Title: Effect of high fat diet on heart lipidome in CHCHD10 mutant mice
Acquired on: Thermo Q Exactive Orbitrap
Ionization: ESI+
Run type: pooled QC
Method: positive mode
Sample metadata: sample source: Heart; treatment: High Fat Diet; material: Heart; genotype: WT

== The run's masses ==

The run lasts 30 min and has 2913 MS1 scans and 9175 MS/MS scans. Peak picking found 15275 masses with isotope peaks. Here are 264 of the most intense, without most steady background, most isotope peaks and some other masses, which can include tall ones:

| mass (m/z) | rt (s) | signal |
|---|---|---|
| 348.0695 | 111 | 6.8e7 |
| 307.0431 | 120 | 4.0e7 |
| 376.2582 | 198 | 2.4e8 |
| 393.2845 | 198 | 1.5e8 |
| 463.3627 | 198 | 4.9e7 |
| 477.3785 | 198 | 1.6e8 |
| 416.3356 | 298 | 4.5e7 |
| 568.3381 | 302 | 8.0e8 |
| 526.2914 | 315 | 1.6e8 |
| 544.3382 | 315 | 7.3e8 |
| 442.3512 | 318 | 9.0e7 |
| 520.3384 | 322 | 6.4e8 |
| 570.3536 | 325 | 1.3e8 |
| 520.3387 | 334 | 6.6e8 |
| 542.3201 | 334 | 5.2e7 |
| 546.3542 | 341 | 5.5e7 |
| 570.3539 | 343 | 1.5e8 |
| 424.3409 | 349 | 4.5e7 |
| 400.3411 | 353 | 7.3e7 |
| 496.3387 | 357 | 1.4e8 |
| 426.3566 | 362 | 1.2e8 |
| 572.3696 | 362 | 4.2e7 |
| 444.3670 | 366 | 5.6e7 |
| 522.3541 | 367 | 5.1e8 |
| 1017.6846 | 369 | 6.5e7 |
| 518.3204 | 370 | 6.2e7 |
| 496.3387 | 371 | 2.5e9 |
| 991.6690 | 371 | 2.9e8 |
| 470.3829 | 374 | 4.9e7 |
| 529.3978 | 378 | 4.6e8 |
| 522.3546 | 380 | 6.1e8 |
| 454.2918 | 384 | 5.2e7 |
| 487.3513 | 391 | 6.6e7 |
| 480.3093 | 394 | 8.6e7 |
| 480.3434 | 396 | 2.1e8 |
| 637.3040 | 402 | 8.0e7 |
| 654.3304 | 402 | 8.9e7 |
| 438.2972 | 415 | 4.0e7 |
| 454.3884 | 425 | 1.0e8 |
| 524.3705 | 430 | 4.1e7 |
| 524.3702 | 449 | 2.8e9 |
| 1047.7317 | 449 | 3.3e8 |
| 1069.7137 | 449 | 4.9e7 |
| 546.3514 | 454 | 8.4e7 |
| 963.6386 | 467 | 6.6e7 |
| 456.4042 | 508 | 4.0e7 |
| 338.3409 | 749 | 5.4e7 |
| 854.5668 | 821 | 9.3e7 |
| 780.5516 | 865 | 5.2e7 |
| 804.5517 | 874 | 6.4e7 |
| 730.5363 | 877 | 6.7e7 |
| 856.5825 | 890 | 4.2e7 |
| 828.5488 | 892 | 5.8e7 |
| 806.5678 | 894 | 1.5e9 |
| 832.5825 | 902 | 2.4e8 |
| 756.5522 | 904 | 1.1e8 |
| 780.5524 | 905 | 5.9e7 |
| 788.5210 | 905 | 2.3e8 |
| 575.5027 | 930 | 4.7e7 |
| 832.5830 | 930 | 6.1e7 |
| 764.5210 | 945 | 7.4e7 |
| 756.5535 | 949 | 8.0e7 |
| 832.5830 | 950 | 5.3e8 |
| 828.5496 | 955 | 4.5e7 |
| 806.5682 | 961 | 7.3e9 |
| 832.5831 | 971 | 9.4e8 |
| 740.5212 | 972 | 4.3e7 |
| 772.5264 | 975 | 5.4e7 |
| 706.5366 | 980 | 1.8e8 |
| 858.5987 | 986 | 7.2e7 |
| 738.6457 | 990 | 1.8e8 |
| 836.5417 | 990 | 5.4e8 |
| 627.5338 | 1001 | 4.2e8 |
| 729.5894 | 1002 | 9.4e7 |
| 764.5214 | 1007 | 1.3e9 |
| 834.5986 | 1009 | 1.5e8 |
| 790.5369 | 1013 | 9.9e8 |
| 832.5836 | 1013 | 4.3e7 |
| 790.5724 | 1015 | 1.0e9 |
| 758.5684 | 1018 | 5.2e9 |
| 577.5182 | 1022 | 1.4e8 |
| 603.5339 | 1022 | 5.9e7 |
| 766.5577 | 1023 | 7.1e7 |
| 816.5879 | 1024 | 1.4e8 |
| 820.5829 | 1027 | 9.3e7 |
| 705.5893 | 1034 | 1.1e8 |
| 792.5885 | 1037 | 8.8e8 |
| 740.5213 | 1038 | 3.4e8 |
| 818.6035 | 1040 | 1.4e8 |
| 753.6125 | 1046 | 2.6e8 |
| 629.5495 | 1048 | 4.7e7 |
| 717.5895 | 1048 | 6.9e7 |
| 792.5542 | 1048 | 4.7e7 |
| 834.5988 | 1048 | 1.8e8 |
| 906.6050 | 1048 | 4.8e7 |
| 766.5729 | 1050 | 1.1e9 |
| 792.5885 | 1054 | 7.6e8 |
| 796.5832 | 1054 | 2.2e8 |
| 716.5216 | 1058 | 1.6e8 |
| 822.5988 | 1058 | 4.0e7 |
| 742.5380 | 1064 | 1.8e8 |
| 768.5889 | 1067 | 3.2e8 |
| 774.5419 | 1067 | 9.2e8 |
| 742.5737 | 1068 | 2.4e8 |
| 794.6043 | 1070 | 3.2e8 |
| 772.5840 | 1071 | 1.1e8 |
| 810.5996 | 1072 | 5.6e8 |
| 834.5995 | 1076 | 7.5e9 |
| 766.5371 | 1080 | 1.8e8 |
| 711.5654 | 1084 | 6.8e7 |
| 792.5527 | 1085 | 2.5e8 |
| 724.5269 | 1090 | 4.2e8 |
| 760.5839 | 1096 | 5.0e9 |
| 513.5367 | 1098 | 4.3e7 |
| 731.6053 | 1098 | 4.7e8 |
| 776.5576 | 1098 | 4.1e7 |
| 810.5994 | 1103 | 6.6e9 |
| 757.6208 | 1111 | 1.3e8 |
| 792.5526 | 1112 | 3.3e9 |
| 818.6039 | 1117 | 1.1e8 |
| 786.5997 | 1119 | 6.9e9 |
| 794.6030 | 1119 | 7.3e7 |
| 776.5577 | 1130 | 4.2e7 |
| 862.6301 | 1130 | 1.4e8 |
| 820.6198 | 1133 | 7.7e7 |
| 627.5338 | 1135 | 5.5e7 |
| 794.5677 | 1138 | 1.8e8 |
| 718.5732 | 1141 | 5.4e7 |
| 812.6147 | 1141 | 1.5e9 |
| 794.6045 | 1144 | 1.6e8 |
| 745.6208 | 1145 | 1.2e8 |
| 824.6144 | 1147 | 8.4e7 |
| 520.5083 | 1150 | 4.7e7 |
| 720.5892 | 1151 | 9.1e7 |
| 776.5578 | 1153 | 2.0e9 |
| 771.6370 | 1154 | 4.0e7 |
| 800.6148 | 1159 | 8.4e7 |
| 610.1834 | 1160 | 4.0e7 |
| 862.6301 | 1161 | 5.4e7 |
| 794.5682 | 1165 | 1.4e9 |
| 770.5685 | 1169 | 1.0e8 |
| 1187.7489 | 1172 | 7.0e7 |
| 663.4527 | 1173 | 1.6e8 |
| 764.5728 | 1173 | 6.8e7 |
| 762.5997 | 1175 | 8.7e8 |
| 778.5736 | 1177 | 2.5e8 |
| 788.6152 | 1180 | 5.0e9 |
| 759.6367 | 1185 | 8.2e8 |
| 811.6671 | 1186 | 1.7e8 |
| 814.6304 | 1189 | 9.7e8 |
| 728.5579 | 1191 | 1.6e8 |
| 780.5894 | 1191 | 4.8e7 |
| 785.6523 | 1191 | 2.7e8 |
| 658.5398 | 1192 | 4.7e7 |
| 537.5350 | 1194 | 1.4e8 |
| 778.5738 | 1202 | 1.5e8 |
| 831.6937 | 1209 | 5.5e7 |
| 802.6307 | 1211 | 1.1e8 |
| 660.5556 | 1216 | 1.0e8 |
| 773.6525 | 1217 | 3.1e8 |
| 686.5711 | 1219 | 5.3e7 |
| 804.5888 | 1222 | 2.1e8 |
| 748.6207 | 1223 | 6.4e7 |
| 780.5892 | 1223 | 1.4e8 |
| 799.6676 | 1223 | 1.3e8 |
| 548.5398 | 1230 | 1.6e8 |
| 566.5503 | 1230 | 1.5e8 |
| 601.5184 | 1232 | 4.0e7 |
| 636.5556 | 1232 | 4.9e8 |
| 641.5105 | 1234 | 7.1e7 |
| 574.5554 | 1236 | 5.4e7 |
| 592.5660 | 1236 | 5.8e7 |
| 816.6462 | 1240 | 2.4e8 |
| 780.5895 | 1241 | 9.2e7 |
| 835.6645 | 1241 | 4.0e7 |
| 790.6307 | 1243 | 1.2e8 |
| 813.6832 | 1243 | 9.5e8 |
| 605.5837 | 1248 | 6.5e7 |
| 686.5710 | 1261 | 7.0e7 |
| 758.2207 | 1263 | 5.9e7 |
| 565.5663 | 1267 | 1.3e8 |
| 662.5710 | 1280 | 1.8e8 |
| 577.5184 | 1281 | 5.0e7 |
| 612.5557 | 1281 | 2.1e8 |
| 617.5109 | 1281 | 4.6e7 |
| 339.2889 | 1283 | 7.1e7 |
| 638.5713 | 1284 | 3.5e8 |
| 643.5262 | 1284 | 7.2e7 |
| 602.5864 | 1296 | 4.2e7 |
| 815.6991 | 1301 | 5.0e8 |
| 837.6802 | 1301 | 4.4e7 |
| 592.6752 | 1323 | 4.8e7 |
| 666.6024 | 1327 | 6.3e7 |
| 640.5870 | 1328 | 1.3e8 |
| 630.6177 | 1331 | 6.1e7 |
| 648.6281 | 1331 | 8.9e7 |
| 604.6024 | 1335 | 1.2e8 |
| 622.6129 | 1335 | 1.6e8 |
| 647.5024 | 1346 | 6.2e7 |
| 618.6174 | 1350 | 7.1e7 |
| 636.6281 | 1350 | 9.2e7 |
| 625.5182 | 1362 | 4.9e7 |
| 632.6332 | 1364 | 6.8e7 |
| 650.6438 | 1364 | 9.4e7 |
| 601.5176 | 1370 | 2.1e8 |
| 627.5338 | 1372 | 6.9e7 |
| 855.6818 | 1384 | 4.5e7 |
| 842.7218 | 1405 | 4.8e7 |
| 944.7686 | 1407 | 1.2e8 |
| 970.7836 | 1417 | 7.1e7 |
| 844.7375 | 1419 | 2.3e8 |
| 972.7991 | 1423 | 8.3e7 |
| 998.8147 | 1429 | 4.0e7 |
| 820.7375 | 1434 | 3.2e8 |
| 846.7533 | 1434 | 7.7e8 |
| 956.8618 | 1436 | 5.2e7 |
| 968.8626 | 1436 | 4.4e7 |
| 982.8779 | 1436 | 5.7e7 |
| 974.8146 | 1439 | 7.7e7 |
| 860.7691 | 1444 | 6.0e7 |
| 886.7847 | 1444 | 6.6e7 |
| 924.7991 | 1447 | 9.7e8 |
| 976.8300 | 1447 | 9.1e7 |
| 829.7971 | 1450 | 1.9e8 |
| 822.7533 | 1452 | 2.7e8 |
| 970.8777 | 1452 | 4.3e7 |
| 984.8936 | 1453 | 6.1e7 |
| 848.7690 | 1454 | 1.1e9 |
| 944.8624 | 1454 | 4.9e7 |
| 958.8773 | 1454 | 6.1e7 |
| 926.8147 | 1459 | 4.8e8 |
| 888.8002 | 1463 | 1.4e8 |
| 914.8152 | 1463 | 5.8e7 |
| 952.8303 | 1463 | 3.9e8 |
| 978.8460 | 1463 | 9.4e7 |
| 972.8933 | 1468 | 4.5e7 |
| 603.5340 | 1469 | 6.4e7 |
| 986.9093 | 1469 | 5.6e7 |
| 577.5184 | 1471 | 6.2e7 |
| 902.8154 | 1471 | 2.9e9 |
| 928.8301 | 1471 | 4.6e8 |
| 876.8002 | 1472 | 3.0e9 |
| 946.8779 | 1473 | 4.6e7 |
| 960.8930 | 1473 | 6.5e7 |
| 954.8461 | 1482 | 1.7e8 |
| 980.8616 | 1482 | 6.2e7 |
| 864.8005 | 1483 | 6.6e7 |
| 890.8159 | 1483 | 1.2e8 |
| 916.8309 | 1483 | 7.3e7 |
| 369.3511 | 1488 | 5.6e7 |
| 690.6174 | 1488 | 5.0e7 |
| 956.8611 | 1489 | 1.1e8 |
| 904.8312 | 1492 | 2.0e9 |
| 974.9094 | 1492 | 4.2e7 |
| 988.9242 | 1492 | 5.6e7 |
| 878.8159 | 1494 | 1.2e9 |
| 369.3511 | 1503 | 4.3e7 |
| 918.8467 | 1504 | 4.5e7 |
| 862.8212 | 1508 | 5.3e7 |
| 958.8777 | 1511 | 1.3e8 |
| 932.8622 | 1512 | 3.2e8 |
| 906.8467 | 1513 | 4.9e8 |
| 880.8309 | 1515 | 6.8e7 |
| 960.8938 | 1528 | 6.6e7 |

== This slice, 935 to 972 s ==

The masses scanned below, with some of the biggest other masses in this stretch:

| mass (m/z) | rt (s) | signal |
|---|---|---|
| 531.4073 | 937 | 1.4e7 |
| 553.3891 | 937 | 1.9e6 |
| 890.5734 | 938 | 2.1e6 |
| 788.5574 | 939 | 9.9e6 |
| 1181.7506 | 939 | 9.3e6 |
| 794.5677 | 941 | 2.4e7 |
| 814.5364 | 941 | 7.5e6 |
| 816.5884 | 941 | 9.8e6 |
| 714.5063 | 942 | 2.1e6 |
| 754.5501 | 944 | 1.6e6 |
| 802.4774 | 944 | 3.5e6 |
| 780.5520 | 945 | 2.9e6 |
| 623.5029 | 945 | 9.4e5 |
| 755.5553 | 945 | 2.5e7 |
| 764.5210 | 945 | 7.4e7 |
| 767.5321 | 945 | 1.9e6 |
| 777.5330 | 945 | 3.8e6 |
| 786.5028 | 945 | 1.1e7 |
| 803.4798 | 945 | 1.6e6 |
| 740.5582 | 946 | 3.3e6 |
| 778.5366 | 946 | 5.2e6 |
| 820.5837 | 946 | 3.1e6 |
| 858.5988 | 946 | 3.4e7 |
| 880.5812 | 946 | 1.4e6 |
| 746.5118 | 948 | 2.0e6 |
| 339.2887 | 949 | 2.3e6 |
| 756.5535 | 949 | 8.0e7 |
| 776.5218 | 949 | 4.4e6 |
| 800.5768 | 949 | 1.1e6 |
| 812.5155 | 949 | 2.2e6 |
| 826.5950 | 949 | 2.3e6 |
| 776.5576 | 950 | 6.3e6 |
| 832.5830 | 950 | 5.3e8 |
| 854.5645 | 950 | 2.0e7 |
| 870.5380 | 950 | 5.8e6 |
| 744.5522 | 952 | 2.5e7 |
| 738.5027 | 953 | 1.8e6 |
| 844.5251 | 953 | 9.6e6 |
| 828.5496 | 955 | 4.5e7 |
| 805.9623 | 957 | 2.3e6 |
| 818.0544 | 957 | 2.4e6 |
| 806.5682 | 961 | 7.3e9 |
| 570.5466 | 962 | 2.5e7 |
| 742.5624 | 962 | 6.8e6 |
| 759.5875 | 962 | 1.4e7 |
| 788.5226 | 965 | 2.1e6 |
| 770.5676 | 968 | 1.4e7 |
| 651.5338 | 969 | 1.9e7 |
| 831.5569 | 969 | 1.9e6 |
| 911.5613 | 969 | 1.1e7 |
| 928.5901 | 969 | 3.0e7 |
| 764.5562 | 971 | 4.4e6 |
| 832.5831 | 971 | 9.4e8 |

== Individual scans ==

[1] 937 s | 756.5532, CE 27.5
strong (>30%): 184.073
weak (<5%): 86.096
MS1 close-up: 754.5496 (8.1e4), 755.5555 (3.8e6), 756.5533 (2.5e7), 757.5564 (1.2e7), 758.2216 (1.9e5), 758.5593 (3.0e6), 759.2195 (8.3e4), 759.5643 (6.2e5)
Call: Likely formula C42H78NO8P ([M+H]+, ion C42H79NO8P+). Confidence 0.95. Class: Glycerophospholipids.

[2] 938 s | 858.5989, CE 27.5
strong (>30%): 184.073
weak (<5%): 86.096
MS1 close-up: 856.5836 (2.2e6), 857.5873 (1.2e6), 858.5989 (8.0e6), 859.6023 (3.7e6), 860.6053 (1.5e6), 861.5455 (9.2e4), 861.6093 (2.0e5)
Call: Likely formula C50H84NO8P ([M+H]+, ion C50H85NO8P+). Confidence 0.98. Class: Glycerophospholipids.
Assigned peaks: 86.096 C5H12N+

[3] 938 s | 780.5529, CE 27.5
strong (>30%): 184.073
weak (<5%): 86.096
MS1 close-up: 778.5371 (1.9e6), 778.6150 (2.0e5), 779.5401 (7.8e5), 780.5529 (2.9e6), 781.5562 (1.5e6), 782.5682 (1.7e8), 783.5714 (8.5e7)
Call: Likely formula C44H78NO8P ([M+H]+, ion C44H79NO8P+). Confidence 1.00. Class: Glycerophospholipids.
Assigned peaks: 86.096 C5H12N+

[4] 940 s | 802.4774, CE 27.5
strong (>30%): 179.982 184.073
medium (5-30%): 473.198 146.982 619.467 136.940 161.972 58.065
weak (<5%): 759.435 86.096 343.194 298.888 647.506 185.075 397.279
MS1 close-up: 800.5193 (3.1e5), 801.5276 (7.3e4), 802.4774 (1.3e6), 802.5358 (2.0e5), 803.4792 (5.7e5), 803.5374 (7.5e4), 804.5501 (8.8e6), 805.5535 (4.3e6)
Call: Tentatively the lipid PE 38:6 (C43H74NO8P, [M+K]+). Another ion of the same compound would help confirm this. Confidence 0.65.
Assigned peaks: 58.065 C3H8N+; 86.096 C5H12N+; 161.972 C2H6KNO3P+; 179.982 C2H8KNO4P+; 759.435 C41H69KO8P+ (C2H5N lost)

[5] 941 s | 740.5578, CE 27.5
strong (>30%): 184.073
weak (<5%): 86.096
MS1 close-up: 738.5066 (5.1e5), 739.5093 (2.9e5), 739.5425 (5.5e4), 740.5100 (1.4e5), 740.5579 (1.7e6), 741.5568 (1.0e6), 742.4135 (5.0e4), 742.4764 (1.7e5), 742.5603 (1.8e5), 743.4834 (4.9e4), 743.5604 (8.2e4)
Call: Composition C42H79NO7P+; not identified further. Confidence 0.96. Class: Glycerophospholipids.
Assigned peaks: 86.096 C5H12N+

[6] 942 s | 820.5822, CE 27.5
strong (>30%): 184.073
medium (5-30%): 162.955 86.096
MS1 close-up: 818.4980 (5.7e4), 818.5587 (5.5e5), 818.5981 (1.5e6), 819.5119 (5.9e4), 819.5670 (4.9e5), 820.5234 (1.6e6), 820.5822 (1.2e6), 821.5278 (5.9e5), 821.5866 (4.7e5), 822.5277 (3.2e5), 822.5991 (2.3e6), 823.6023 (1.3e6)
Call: Likely formula C47H82NO8P ([M+H]+, ion C47H83NO8P+). Confidence 0.95. Class: Glycerophospholipids.
Assigned peaks: 86.096 C5H12N+

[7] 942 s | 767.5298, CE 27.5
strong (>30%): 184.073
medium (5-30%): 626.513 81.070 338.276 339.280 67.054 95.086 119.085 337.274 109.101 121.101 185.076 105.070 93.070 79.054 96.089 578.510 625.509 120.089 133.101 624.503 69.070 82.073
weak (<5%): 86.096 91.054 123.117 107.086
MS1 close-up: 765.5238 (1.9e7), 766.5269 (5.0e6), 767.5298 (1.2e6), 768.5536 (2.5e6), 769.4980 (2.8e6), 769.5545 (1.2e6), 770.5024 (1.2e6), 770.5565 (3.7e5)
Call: Ion formula probably C42H76N2O8P+. Another ion of the same compound would help confirm this. Confidence 0.67.
Assigned peaks: 67.054 C5H7+; 69.070 C5H9+; 79.054 C6H7+; 81.070 C6H9+; 86.096 C5H12N+; 91.054 C7H7+; 93.070 C7H9+; 95.086 C7H11+; 105.070 C8H9+; 107.086 C8H11+; 109.101 C8H13+; 119.085 C9H11+; 121.101 C9H13+; 123.117 C9H15+; 133.101 C10H13+; 337.274 C21H37O3+; 626.513 C40H68NO4+

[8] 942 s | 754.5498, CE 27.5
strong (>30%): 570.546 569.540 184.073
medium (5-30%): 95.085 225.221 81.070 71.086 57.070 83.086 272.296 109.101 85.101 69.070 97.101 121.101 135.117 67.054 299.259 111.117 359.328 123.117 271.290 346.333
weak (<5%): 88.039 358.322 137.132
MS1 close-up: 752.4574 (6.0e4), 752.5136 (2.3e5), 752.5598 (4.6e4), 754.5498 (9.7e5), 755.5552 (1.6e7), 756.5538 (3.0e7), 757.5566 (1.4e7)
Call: Fragments with one fitting formula: 135.117 C10H15+, 123.117 C9H15+, 121.101 C9H13+, 111.117 C8H15+, 109.101 C8H13+, 97.101 C7H13+, 95.085 C7H11+, 85.101 C6H13+, 83.086 C6H11+, 81.070 C6H9+, 71.086 C5H11+, 69.070 C5H9+, 67.054 C5H7+, 57.070 C4H9+. No confident formula. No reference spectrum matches.

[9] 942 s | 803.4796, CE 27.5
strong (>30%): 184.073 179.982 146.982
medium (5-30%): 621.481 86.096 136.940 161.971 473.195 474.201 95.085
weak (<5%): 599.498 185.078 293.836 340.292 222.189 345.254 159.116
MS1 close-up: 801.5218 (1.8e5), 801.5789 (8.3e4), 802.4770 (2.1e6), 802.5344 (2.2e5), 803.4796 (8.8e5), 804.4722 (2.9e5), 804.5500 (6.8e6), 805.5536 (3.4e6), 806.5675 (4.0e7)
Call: Fragments with one fitting formula: 95.085 C7H11+, 86.096 C5H12N+. No confident formula. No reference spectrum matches.

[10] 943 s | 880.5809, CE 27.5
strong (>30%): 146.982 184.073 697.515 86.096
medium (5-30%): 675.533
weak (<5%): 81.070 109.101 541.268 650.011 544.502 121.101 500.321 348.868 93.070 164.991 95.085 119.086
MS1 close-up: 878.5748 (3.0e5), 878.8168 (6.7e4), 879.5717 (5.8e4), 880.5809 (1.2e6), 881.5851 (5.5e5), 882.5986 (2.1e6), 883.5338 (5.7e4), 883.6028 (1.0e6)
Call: Comes out with scan 2, and the two masses fit one molecule, C50H84NO8P, as [M+H]+ there and [M+Na]+ here. Likely the lipid PC 42:8 (C50H84NO8P, [M+Na]+). Confidence 0.78.
Assigned peaks: 81.070 C6H9+; 86.096 C5H12N+; 146.982 C2H5NaO4P+

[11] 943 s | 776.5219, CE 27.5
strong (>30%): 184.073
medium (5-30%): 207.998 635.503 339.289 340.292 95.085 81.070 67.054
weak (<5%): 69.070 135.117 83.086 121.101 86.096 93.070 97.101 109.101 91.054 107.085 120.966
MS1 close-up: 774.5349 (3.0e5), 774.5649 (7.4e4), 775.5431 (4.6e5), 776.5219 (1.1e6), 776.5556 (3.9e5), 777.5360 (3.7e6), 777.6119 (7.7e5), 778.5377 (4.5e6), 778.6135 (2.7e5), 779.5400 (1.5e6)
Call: Composition C44H75NO8P+; not identified further. Confidence 0.97. Class: Glycerophospholipids.
Assigned peaks: 67.054 C5H7+; 69.070 C5H9+; 81.070 C6H9+; 83.086 C6H11+; 86.096 C5H12N+; 95.085 C7H11+; 121.101 C9H13+; 135.117 C10H15+; 339.289 C21H39O3+; 635.503 C42H67O4+

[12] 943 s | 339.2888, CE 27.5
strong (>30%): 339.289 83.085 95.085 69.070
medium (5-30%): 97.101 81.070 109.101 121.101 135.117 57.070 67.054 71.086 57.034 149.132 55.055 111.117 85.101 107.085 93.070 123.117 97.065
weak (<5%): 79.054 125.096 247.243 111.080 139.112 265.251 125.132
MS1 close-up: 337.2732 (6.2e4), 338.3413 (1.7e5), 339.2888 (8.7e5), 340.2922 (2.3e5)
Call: Composition C21H39O3+; not identified further. Confidence 1.00. Class: Glycerolipids.
Assigned peaks: 55.055 C4H7+; 57.034 C3H5O+; 57.070 C4H9+; 67.054 C5H7+; 69.070 C5H9+; 71.086 C5H11+; 79.054 C6H7+; 81.070 C6H9+; 83.085 C6H11+; 85.101 C6H13+; 93.070 C7H9+; 95.085 C7H11+; 97.065 C6H9O+; 97.101 C7H13+; 107.085 C8H11+; 109.101 C8H13+; 111.080 C7H11O+; 111.117 C8H15+; 121.101 C9H13+; 123.117 C9H15+; 125.096 C8H13O+; 125.132 C9H17+; 135.117 C10H15+; 139.112 C9H15O+; 149.132 C11H17+; 247.243 C18H31+ (C3H8O3 lost); 265.251 C18H33O+ (C3H6O2 lost); 339.289 C21H39O3+ (precursor)

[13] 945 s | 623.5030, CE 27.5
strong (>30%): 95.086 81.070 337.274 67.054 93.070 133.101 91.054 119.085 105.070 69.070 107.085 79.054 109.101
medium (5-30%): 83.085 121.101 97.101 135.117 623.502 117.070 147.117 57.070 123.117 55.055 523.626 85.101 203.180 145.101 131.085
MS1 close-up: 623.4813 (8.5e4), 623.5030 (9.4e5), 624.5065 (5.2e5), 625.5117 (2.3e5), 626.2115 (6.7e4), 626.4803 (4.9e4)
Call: Ion formula probably C41H67O4+.
Assigned peaks: 55.055 C4H7+; 57.070 C4H9+; 67.054 C5H7+; 69.070 C5H9+; 79.054 C6H7+; 81.070 C6H9+; 83.085 C6H11+; 85.101 C6H13+; 91.054 C7H7+; 93.070 C7H9+; 95.086 C7H11+; 97.101 C7H13+; 105.070 C8H9+; 107.085 C8H11+; 109.101 C8H13+; 117.070 C9H9+; 119.085 C9H11+; 121.101 C9H13+; 123.117 C9H15+; 131.085 C10H11+; 133.101 C10H13+; 135.117 C10H15+; 145.101 C11H13+; 147.117 C11H15+; 203.180 C15H23+; 337.274 C21H37O3+; 623.502 C41H67O4+ (precursor)

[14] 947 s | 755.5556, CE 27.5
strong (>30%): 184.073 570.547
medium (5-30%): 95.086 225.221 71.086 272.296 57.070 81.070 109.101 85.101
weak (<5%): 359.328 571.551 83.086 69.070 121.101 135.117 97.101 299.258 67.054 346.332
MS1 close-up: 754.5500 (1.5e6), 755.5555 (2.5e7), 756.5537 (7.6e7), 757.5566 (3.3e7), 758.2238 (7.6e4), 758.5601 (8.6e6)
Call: Fragments with one fitting formula: 109.101 C8H13+, 95.086 C7H11+, 85.101 C6H13+, 81.070 C6H9+, 71.086 C5H11+, 57.070 C4H9+. No confident formula. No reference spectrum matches.

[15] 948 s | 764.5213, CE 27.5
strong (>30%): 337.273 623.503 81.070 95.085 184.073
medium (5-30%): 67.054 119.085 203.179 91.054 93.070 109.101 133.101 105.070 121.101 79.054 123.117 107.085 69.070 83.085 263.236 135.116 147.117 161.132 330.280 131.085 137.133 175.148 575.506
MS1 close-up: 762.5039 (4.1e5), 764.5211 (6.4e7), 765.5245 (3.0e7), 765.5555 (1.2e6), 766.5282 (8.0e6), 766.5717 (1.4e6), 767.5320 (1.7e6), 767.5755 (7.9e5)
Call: Elutes with scan 4, and together they fit one molecule, C43H74NO8P, as [M+K]+ there and [M+H]+ here. The ion is then C43H75NO8P+.
Assigned peaks: 67.054 C5H7+; 69.070 C5H9+; 79.054 C6H7+; 81.070 C6H9+; 83.085 C6H11+; 91.054 C7H7+; 93.070 C7H9+; 95.085 C7H11+; 105.070 C8H9+; 107.085 C8H11+; 109.101 C8H13+; 119.085 C9H11+; 121.101 C9H13+; 123.117 C9H15+; 131.085 C10H11+; 133.101 C10H13+; 135.116 C10H15+; 137.133 C10H17+; 147.117 C11H15+; 161.132 C12H17+; 175.148 C13H19+; 203.179 C15H23+; 263.236 C18H31O+; 330.280 C22H36NO+; 337.273 C21H37O3+; 623.503 C41H67O4+

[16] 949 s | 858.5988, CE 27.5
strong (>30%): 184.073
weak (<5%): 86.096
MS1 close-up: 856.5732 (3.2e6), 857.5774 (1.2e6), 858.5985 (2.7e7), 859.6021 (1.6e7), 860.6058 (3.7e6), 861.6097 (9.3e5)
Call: Appears at about the same time as scan 10, and the two masses fit one molecule, C50H84NO8P, as [M+Na]+ there and [M+H]+ here. That would make the ion C50H85NO8P+.

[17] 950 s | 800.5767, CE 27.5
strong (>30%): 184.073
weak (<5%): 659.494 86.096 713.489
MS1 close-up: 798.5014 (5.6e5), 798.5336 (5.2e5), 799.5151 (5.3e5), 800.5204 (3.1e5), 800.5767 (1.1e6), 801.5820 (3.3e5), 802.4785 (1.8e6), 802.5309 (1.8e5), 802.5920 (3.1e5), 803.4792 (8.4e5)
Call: Likely formula C44H82NO9P ([M+H]+, ion C44H83NO9P+). Confidence 0.81.
Assigned peaks: 86.096 C5H12N+

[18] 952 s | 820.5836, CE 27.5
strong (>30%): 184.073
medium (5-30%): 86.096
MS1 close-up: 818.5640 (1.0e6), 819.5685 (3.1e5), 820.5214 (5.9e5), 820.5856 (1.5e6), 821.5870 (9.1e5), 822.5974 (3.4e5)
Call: Ion formula probably C47H83NO8P+.
Assigned peaks: 86.096 C5H12N+

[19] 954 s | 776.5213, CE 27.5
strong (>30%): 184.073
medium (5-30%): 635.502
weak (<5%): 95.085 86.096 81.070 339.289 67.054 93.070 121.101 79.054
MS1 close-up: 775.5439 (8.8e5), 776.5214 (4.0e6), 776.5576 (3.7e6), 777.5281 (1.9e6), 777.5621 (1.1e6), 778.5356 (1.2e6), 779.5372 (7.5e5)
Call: Composition C44H75NO8P+; not identified further. Confidence 0.97. Class: Glycerophospholipids.
Assigned peaks: 81.070 C6H9+; 86.096 C5H12N+; 95.085 C7H11+; 339.289 C21H39O3+; 635.502 C42H67O4+

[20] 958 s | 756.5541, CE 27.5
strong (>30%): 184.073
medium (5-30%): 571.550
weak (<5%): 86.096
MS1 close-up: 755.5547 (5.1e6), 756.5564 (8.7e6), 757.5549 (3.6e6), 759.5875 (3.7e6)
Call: PC 34:3, C42H78NO8P, [M+H]+; phosphatidylcholine by its class-specific fragments. Only the total of carbons and double bonds is known.

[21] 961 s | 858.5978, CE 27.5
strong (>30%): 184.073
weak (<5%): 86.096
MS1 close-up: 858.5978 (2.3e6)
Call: This mass peaks at the same time as that of scan 10, and the two masses fit one molecule, C50H84NO8P, as [M+Na]+ there and [M+H]+ here. The ion is then C50H85NO8P+.
Assigned peaks: 86.096 C5H12N+

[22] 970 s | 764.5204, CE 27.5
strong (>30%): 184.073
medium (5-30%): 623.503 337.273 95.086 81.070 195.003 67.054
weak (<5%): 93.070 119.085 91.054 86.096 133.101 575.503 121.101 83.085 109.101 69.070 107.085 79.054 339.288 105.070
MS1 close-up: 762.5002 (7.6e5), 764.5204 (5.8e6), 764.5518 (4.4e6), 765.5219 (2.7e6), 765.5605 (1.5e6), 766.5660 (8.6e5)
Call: This mass peaks at the same time as that of scan 4, and together they fit one molecule, C43H74NO8P, as [M+K]+ there and [M+H]+ here. The ion is then C43H75NO8P+.
Assigned peaks: 67.054 C5H7+; 81.070 C6H9+; 86.096 C5H12N+; 91.054 C7H7+; 93.070 C7H9+; 95.086 C7H11+; 119.085 C9H11+; 337.273 C21H37O3+; 623.503 C41H67O4+

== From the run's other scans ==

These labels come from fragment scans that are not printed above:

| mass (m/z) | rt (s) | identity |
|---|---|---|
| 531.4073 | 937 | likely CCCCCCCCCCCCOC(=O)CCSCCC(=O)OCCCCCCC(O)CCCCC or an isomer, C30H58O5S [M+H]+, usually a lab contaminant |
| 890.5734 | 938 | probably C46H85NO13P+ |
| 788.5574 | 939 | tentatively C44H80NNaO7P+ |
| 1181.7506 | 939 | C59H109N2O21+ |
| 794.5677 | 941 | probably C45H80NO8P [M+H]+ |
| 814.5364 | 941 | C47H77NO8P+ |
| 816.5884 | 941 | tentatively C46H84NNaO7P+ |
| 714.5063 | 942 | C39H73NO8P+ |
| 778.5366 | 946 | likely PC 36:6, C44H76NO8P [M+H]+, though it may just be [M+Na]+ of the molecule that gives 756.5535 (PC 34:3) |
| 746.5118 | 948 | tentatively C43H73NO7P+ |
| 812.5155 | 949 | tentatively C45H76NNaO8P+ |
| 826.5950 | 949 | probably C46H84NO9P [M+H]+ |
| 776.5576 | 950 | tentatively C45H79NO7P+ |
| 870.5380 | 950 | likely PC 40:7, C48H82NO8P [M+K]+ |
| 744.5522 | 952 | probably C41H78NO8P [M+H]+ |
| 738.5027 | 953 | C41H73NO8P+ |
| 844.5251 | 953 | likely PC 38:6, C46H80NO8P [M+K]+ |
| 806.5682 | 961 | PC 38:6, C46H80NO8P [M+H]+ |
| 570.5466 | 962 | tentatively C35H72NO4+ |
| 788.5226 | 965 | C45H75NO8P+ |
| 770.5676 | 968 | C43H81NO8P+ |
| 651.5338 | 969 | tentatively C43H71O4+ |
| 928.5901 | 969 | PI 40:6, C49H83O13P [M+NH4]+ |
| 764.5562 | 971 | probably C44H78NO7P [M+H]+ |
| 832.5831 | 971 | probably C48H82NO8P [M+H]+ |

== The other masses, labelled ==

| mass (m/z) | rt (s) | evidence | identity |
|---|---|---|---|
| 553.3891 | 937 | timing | probably [M+Na]+ of the molecule that gives 531.4073 (likely CCCCCCCCCCCCOC(=O)CCSCCC(=O)OCCCCCCC(O)CCCCC or an isomer), usually a lab contaminant |
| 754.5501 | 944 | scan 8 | unknown |
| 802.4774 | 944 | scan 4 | tentatively PE 38:6, C43H74NO8P [M+K]+ |
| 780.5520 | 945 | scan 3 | probably C44H78NO8P [M+H]+ |
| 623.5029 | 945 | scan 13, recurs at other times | tentatively C41H67O4+ (perhaps background, or a peak's tail) |
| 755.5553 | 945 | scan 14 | unknown |
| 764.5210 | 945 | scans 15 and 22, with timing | probably [M+H]+ of the molecule that gives 802.4774 (tentatively PE 38:6) |
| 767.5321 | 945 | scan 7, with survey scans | probably an isotope peak of 764.5210, and not the ion that its scan alone suggests |
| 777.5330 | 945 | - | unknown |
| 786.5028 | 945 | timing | probably [M+Na]+ of the molecule that gives 802.4774 (tentatively PE 38:6) |
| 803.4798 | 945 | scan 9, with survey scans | probably an isotope peak of 802.4774 |
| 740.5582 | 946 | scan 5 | C42H79NO7P+ |
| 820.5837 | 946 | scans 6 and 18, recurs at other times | probably C47H82NO8P [M+H]+ (perhaps background, or a peak's tail) |
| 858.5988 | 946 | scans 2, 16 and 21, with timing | probably [M+H]+ of the molecule that gives 880.5812 (likely PC 42:8) |
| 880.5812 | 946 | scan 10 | likely PC 42:8, C50H84NO8P [M+Na]+ |
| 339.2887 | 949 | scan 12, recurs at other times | C21H39O3+ (perhaps background, or a peak's tail) |
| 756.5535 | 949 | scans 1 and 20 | PC 34:3, C42H78NO8P [M+H]+ |
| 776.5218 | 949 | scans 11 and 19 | C44H75NO8P+ |
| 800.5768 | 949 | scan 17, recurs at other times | probably C44H82NO9P [M+H]+ (perhaps background, or a peak's tail) |
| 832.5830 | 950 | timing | probably [M+H]+ of the molecule that gives 870.5380 (likely PC 40:7) |
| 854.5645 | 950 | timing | probably [M+Na]+ of the molecule that gives 870.5380 (likely PC 40:7) |
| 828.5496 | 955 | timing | probably [M+Na]+ of the molecule that gives 844.5251 (likely PC 38:6) |
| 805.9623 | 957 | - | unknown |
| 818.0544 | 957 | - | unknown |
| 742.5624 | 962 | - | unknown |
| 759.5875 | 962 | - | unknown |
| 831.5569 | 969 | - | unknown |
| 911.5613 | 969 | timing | probably [M+H]+ of the molecule that gives 928.5901 (PI 40:6) |

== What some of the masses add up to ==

- At 937 s, 2 masses probably come from one molecule, likely CCCCCCCCCCCCOC(=O)CCSCCC(=O)OCCCCCCC(O)CCCCC or an isomer (C30H58O5S), usually a lab contaminant: 531.4073 [M+H]+ and 553.3891 [M+Na]+.
- At 944 s, 3 masses probably come from one molecule, tentatively PE 38:6 (C43H74NO8P): 802.4774 [M+K]+, 764.5210 [M+H]+ and 786.5028 [M+Na]+.
- At 946 s, 2 masses probably come from one molecule, likely PC 42:8 (C50H84NO8P): 880.5812 [M+Na]+ and 858.5988 [M+H]+.
- At 950 s, 3 masses probably come from one molecule, likely PC 40:7 (C48H82NO8P): 870.5380 [M+K]+, 832.5830 [M+H]+ and 854.5645 [M+Na]+.
- At 953 s, 2 masses probably come from one molecule, likely PC 38:6 (C46H80NO8P): 844.5251 [M+K]+ and 828.5496 [M+Na]+.
- At 969 s, 2 masses probably come from one molecule, PI 40:6 (C49H83O13P): 928.5901 [M+NH4]+ and 911.5613 [M+H]+.